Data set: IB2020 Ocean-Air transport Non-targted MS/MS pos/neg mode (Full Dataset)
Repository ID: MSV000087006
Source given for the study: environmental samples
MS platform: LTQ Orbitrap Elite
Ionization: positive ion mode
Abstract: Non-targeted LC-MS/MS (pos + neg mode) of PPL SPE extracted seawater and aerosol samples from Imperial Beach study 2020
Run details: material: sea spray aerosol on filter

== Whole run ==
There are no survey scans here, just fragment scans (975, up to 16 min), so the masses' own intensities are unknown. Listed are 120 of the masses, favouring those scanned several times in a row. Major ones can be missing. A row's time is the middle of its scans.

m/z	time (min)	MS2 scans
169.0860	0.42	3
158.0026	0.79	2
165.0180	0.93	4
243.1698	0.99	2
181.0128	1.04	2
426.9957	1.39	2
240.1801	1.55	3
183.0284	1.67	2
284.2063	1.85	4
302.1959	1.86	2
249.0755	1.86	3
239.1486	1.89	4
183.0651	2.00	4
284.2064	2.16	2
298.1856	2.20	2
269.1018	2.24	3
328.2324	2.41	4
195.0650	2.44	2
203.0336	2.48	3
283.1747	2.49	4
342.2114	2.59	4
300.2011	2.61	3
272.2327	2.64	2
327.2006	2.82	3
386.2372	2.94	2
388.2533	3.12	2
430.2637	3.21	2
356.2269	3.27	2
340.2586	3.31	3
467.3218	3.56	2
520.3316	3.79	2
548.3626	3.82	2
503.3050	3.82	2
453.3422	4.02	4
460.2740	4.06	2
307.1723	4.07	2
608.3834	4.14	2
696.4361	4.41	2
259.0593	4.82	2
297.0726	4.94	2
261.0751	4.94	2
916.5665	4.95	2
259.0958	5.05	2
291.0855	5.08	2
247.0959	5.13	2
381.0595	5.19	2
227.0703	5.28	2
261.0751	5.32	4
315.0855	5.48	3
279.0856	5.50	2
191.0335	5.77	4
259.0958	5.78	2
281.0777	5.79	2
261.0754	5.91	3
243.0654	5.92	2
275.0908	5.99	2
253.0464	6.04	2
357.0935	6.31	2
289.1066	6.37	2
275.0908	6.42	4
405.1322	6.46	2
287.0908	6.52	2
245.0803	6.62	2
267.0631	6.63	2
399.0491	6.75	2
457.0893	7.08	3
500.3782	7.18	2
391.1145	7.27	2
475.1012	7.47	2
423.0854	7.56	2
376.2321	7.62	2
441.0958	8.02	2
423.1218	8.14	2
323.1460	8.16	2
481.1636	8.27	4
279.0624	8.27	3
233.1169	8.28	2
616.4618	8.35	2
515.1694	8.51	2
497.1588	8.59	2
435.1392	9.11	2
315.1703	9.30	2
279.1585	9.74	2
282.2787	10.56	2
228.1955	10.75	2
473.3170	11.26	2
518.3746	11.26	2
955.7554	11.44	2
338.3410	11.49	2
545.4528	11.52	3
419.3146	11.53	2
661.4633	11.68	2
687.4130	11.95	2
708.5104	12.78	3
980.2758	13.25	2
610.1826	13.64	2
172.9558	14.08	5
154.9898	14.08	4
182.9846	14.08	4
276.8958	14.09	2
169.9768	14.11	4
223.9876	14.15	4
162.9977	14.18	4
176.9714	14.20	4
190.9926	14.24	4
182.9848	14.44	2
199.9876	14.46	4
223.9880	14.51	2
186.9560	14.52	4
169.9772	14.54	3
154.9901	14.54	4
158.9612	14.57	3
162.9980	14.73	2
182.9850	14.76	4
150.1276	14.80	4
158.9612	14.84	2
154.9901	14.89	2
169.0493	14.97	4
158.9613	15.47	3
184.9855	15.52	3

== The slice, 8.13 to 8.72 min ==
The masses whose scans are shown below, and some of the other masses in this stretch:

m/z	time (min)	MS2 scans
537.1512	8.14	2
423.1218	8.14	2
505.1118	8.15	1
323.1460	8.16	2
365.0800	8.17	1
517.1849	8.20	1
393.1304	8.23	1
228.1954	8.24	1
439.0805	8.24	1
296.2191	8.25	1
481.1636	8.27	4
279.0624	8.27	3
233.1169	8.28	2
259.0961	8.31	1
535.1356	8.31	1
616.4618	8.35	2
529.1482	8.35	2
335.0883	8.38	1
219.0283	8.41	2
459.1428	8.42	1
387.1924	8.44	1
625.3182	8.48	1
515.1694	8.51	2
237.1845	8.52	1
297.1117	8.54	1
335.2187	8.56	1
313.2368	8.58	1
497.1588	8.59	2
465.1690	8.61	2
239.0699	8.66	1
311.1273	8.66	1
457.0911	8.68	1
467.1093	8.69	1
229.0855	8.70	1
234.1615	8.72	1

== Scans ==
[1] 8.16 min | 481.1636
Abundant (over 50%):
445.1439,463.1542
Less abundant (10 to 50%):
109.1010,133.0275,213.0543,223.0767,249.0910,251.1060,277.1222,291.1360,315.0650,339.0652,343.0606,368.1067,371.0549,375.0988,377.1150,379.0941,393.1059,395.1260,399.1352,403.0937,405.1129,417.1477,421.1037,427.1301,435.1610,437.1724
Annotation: C30H25O6+; most likely C30H24O6 as [M+H]+. No structure assigned. This scan alone may not settle the call.
Peak assignments:
- 109.1010: C8H13+
- 133.0275: C8H5O2+
- 213.0543: C13H9O3+
- 249.0910: C17H13O2+
- 251.1060: C17H15O2+
- 277.1222: C19H17O2+
- 291.1360: C20H19O2+
- 315.0650: C20H11O4+
- 375.0988: C26H15O3+
- 377.1150: C26H17O3+
- 379.0941: C25H15O4+
- 395.1260: C26H19O4+ (loss of C4H6O2)
- 399.1352: C29H19O2+
- 403.0937: C27H15O4+
- 417.1477: C29H21O3+ (loss of CH2O2 + H2O)
- 427.1301: C30H19O3+ (loss of 3 H2O)
- 437.1724: C29H25O4+ (loss of CO2)
- 463.1542: C30H23O5+ (loss of H2O)

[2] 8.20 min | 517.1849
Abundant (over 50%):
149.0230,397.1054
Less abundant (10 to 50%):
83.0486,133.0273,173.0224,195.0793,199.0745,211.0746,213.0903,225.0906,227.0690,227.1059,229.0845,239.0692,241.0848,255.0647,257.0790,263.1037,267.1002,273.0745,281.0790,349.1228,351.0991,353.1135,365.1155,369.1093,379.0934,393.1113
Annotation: C30H29O8+; most likely C30H28O8 as [M+H]+. No structure assigned.
Peak assignments:
- 83.0486: C5H7O+
- 133.0273: C8H5O2+
- 149.0230: C8H5O3+
- 195.0793: C14H11O+
- 199.0745: C13H11O2+
- 211.0746: C14H11O2+
- 213.0903: C14H13O2+
- 225.0906: C15H13O2+
- 227.0690: C14H11O3+
- 227.1059: C15H15O2+
- 229.0845: C14H13O3+
- 239.0692: C15H11O3+
- 241.0848: C15H13O3+
- 255.0647: C15H11O4+
- 257.0790: C15H13O4+
- 267.1002: C17H15O3+
- 273.0745: C15H13O5+
- 281.0790: C17H13O4+
- 351.0991: C24H15O3+
- 365.1155: C25H17O3+
- 397.1054: C25H17O5+

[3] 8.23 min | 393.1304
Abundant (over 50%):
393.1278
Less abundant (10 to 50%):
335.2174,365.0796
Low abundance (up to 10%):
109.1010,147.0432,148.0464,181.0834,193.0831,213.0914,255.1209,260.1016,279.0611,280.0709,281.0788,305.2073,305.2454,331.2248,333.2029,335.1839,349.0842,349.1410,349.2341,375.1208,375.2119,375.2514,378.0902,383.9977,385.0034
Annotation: Losses from the precursor: CO2 to 349.1410. Small ions: 109.1010 C8H13+. No confident formula. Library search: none.

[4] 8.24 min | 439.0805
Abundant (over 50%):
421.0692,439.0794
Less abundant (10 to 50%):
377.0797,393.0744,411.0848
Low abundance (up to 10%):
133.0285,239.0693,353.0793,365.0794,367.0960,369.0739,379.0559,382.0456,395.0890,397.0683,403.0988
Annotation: Ion formula C26H15O7+; adduct and structure open.
Peak assignments:
- 353.0793: C23H13O4+ (loss of C3H2O3)
- 365.0794: C24H13O4+ (loss of C2H2O3)
- 367.0960: C24H15O4+ (loss of C2O3)
- 369.0739: C23H13O5+ (loss of C3H2O2)
- 377.0797: C25H13O4+ (loss of CH2O3)
- 393.0744: C25H13O5+ (loss of CH2O2)
- 395.0890: C25H15O5+ (loss of CO2)
- 397.0683: C24H13O6+ (loss of C2H2O)
- 411.0848: C25H15O6+ (loss of CO)
- 439.0794: precursor

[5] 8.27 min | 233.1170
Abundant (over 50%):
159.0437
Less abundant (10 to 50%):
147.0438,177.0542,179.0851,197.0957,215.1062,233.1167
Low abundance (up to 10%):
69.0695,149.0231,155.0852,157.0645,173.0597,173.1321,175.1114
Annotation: Ion formula C14H17O3+; adduct and structure open.
Peak assignments:
- 69.0695: C5H9+
- 147.0438: C9H7O2+ (loss of C5H10O)
- 149.0231: C8H5O3+ (loss of C6H12)
- 157.0645: C11H9O+ (loss of C3H8O2)
- 159.0437: C10H7O2+ (loss of C4H10O)
- 177.0542: C10H9O3+ (loss of C4H8)
- 179.0851: C14H11+ (loss of 3 H2O)
- 197.0957: C14H13O+ (loss of 2 H2O)
- 215.1062: C14H15O2+ (loss of H2O)
- 233.1167: precursor

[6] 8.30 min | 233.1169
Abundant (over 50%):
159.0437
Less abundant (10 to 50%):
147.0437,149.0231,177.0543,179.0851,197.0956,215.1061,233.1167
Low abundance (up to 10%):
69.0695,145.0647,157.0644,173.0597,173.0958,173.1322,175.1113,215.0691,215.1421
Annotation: Ion formula C14H17O3+; adduct and structure open.
Peak assignments:
- 69.0695: C5H9+
- 147.0437: C9H7O2+ (loss of C5H10O)
- 149.0231: C8H5O3+ (loss of C6H12)
- 157.0644: C11H9O+ (loss of C3H8O2)
- 159.0437: C10H7O2+ (loss of C4H10O)
- 177.0543: C10H9O3+ (loss of C4H8)
- 179.0851: C14H11+ (loss of 3 H2O)
- 197.0956: C14H13O+ (loss of 2 H2O)
- 215.1061: C14H15O2+ (loss of H2O)
- 233.1167: precursor

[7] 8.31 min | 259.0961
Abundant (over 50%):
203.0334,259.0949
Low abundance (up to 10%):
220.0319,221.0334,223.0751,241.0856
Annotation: C15H15O4+; most likely C15H14O4 as [M+H]+. No structure assigned.
Peak assignments:
- 203.0334: C11H7O4+ (loss of C4H8)
- 241.0856: C15H13O3+ (loss of H2O)
- 259.0949: precursor

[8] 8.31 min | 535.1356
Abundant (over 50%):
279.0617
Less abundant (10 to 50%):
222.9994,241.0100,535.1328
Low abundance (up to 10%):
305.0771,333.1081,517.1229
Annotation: Ion formula probably C30H24NaO8+.
Peak assignments:
- 241.0100: C11H6NaO5+
- 279.0617: C15H12NaO4+
- 333.1081: C19H18NaO4+
- 535.1328: precursor

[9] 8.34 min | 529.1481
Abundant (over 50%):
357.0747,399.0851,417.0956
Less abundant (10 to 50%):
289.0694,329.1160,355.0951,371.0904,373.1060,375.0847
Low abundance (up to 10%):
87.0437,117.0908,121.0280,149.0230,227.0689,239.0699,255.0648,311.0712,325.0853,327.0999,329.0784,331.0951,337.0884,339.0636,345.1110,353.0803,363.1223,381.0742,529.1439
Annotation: C30H25O9+; most likely C30H24O9 as [M+H]+. No structure assigned.
Peak assignments:
- 87.0437: C4H7O2+
- 117.0908: C6H13O2+
- 121.0280: C7H5O2+
- 149.0230: C8H5O3+
- 227.0689: C14H11O3+
- 239.0699: C15H11O3+
- 255.0648: C15H11O4+
- 289.0694: C15H13O6+
- 325.0853: C22H13O3+
- 327.0999: C22H15O3+
- 329.0784: C21H13O4+
- 329.1160: C22H17O3+
- 331.0951: C21H15O4+
- 345.1110: C22H17O4+
- 353.0803: C23H13O4+
- 355.0951: C23H15O4+
- 357.0747: C22H13O5+
- 363.1223: C22H19O5+
- 371.0904: C23H15O5+
- 373.1060: C23H17O5+
- 375.0847: C22H15O6+
- 381.0742: C24H13O5+
- 399.0851: C24H15O6+
- 417.0956: C24H17O7+
- 529.1439: precursor

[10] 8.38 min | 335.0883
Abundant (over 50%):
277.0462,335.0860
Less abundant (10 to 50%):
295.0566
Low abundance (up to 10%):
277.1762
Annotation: C18H16NaO5+; most likely C18H16O5 as [M+Na]+. No structure assigned.
Peak assignments:
- 277.0462: C15H10NaO4+ (loss of C3H6O)
- 295.0566: C15H12NaO5+ (loss of C3H4)
- 335.0860: precursor

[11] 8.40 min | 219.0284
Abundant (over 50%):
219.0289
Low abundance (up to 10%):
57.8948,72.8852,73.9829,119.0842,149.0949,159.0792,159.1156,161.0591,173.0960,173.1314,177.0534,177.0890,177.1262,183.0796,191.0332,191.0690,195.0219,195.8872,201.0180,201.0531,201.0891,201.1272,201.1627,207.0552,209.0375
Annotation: Losses from the precursor: H2O to 201.0180, CO to 191.0332. No confident formula. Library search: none.

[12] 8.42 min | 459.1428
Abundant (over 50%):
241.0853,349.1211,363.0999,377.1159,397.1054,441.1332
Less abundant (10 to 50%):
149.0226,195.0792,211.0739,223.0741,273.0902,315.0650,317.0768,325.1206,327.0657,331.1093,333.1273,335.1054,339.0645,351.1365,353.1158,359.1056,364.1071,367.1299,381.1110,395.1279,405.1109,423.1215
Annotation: Ion formula probably C27H23O7+.
Peak assignments:
- 149.0226: C8H5O3+
- 195.0792: C14H11O+
- 211.0739: C14H11O2+
- 223.0741: C15H11O2+
- 241.0853: C15H13O3+
- 273.0902: C19H13O2+
- 315.0650: C20H11O4+
- 325.1206: C23H17O2+
- 331.1093: C25H15O+
- 333.1273: C25H17O+
- 335.1054: C24H15O2+
- 349.1211: C25H17O2+
- 351.1365: C25H19O2+
- 353.1158: C24H17O3+
- 359.1056: C26H15O2+
- 363.0999: C25H15O3+
- 364.1071: C25H16O3+•
- 377.1159: C26H17O3+
- 381.1110: C25H17O4+ (loss of C2H6O3)
- 395.1279: C26H19O4+ (loss of CH2O2 + H2O)
- 397.1054: C25H17O5+ (loss of C2H6O2)
- 405.1109: C27H17O4+ (loss of 3 H2O)
- 423.1215: C27H19O5+ (loss of 2 H2O)
- 441.1332: C27H21O6+ (loss of H2O)

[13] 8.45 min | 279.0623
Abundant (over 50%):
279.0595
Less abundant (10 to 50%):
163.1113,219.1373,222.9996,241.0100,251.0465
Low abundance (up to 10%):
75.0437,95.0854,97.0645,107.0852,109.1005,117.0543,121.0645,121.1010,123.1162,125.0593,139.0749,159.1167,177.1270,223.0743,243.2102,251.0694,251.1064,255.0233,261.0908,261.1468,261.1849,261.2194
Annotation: Losses from the precursor: C4H8 to 222.9996. Small ions: 125.0593 C7H9O2+, 117.0543 C5H9O3+, 109.1005 C8H13+. No confident formula. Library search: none.

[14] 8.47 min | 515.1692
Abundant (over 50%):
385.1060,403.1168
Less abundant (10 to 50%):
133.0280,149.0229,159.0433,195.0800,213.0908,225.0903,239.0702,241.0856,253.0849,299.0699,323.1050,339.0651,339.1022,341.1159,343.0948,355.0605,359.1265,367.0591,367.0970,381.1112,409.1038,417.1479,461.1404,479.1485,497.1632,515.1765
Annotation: Ion formula probably C30H27O8+. This scan alone may not settle the call.
Candidates for C30H26O8 [M+H]+, with the chance of each:
- Peroxisomicine a1, CC1(O)CC(=O)c2c(cc3ccc(-c4c5c(c(O)c6c(O)cccc46)C(=O)CC(C)(O)C5)c(O)c3c2O)C1, p=0.24
- none of these, p=0.76
Peak assignments:
- 133.0280: C8H5O2+
- 149.0229: C8H5O3+
- 159.0433: C10H7O2+
- 195.0800: C14H11O+
- 213.0908: C14H13O2+
- 225.0903: C15H13O2+
- 239.0702: C15H11O3+
- 241.0856: C15H13O3+
- 253.0849: C16H13O3+
- 299.0699: C20H11O3+
- 323.1050: C23H15O2+
- 341.1159: C23H17O3+
- 343.0948: C22H15O4+
- 359.1265: C23H19O4+
- 381.1112: C25H17O4+
- 385.1060: C24H17O5+
- 403.1168: C24H19O6+
- 417.1479: C29H21O3+
- 479.1485: C30H23O6+ (loss of 2 H2O)

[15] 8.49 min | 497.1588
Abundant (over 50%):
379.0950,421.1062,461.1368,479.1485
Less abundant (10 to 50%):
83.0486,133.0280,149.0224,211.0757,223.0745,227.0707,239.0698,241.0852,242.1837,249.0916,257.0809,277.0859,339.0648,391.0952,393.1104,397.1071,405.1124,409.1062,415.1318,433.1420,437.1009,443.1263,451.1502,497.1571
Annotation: C30H25O7+; most likely C30H24O7 as [M+H]+. No structure assigned.
Peak assignments:
- 83.0486: C5H7O+
- 133.0280: C8H5O2+
- 149.0224: C8H5O3+
- 223.0745: C15H11O2+
- 239.0698: C15H11O3+
- 241.0852: C15H13O3+
- 257.0809: C15H13O4+
- 277.0859: C18H13O3+
- 379.0950: C25H15O4+
- 391.0952: C26H15O4+
- 393.1104: C26H17O4+
- 397.1071: C25H17O5+
- 409.1062: C26H17O5+ (loss of C4H8O2)
- 415.1318: C29H19O3+
- 421.1062: C27H17O5+ (loss of C3H8O2)
- 433.1420: C29H21O4+ (loss of CH2O2 + H2O)
- 437.1009: C27H17O6+ (loss of C3H8O)
- 443.1263: C30H19O4+ (loss of 3 H2O)
- 461.1368: C30H21O5+ (loss of 2 H2O)
- 479.1485: C30H23O6+ (loss of H2O)
- 497.1571: precursor

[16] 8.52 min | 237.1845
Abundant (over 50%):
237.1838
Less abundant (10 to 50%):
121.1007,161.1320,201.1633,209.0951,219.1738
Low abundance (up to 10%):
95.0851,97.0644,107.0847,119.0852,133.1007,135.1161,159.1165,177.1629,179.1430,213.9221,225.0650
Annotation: C15H25O2+; most likely C15H24O2 as [M+H]+. No structure assigned.
Peak assignments:
- 95.0851: C7H11+
- 97.0644: C6H9O+
- 107.0847: C8H11+
- 119.0852: C9H11+
- 121.1007: C9H13+
- 133.1007: C10H13+
- 135.1161: C10H15+
- 159.1165: C12H15+
- 161.1320: C12H17+ (loss of C3H8O2)
- 177.1629: C13H21+ (loss of C2H4O2)
- 179.1430: C12H19O+ (loss of C3H6O)
- 201.1633: C15H21+ (loss of 2 H2O)
- 219.1738: C15H23O+ (loss of H2O)
- 237.1838: precursor

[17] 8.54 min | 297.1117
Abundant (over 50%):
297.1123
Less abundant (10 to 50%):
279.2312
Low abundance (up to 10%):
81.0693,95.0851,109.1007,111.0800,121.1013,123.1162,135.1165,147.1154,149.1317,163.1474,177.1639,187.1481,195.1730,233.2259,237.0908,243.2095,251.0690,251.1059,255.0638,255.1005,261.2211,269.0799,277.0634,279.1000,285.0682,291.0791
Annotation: Ion formula probably C18H17O4+. Another ion of the same compound would help confirm this.

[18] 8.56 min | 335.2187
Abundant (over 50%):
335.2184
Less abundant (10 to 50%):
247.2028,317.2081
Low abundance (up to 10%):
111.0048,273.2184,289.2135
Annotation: C18H32NaO4+; most likely C18H32O4 as [M+Na]+. No structure assigned.
Peak assignments:
- 111.0048: C3H4NaO3+
- 247.2028: C15H28NaO+ (loss of C3H4O3)
- 273.2184: C17H30NaO+ (loss of CH2O3)
- 289.2135: C17H30NaO2+ (loss of CH2O2)
- 317.2081: C18H30NaO3+ (loss of H2O)
- 335.2184: precursor

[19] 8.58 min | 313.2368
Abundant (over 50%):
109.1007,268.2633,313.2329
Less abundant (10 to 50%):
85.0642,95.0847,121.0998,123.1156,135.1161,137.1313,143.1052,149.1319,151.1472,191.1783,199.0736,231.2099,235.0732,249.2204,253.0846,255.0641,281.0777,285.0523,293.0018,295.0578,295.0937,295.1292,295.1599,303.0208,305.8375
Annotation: Comes out with scan 18, and together they fit one molecule, C18H32O4, as [M+Na]+ there and [M+H]+ here. The ion is then C18H33O4+.

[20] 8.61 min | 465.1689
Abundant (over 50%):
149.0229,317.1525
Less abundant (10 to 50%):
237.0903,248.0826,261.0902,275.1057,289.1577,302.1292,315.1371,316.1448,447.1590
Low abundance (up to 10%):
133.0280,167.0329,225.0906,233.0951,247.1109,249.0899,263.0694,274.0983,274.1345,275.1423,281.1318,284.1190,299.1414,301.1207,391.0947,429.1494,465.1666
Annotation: Likely calcium adduct ion: CaC18H35NO8S+.

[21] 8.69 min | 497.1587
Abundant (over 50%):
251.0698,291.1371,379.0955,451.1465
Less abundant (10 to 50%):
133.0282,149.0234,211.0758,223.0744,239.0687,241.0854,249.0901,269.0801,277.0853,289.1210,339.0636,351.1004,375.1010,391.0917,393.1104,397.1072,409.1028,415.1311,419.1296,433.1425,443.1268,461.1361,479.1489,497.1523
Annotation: C30H25O7+; most likely C30H24O7 as [M+H]+. No structure assigned.
Peak assignments:
- 133.0282: C8H5O2+
- 149.0234: C8H5O3+
- 223.0744: C15H11O2+
- 239.0687: C15H11O3+
- 241.0854: C15H13O3+
- 249.0901: C17H13O2+
- 251.0698: C16H11O3+
- 269.0801: C16H13O4+
- 277.0853: C18H13O3+
- 289.1210: C20H17O2+
- 291.1371: C20H19O2+
- 351.1004: C24H15O3+
- 375.1010: C26H15O3+
- 379.0955: C25H15O4+
- 393.1104: C26H17O4+
- 397.1072: C25H17O5+
- 415.1311: C29H19O3+
- 433.1425: C29H21O4+ (loss of CH2O2 + H2O)
- 443.1268: C30H19O4+ (loss of 3 H2O)
- 461.1361: C30H21O5+ (loss of 2 H2O)
- 479.1489: C30H23O6+ (loss of H2O)
- 497.1523: precursor

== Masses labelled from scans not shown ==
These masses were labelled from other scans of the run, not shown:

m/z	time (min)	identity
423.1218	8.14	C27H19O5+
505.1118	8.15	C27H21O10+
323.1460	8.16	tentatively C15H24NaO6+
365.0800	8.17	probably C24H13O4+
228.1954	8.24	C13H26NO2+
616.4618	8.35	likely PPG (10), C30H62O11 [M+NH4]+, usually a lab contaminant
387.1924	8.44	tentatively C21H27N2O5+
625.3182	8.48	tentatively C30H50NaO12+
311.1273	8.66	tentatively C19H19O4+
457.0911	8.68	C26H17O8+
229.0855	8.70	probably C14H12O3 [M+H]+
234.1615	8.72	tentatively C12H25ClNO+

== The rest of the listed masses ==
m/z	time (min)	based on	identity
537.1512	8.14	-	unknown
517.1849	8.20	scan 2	probably C30H28O8 [M+H]+
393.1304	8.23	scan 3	unknown
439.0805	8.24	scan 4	C26H15O7+
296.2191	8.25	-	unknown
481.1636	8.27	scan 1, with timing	probably [M+H-2H2O]+ of the molecule that gives 517.1849 (C30H28O8)
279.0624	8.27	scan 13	unknown
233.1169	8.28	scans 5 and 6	C14H17O3+
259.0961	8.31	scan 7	probably C15H14O4 [M+H]+
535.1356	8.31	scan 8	tentatively C30H24NaO8+
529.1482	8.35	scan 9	probably C30H24O9 [M+H]+
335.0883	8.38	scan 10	probably C18H16O5 [M+Na]+
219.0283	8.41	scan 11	unknown
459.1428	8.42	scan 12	tentatively C27H23O7+
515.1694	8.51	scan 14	tentatively C30H27O8+
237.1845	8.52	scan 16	probably C15H24O2 [M+H]+
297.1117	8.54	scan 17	tentatively C18H17O4+
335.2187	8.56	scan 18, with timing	probably [M+Na]+ of the molecule that gives 313.2368 (C18H32O4)
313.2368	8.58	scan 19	probably C18H32O4 [M+H]+
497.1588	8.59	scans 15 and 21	probably C30H24O7 [M+H]+
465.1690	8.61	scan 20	probably a calcium adduct ion
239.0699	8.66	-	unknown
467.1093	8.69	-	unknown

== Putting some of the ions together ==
- At 8.20 min, 2 masses probably come from one molecule, C30H28O8: 517.1849 [M+H]+ and 481.1636 [M+H-2H2O]+.
- At 8.58 min, 2 masses probably come from one molecule, C18H32O4: 313.2368 [M+H]+ and 335.2187 [M+Na]+.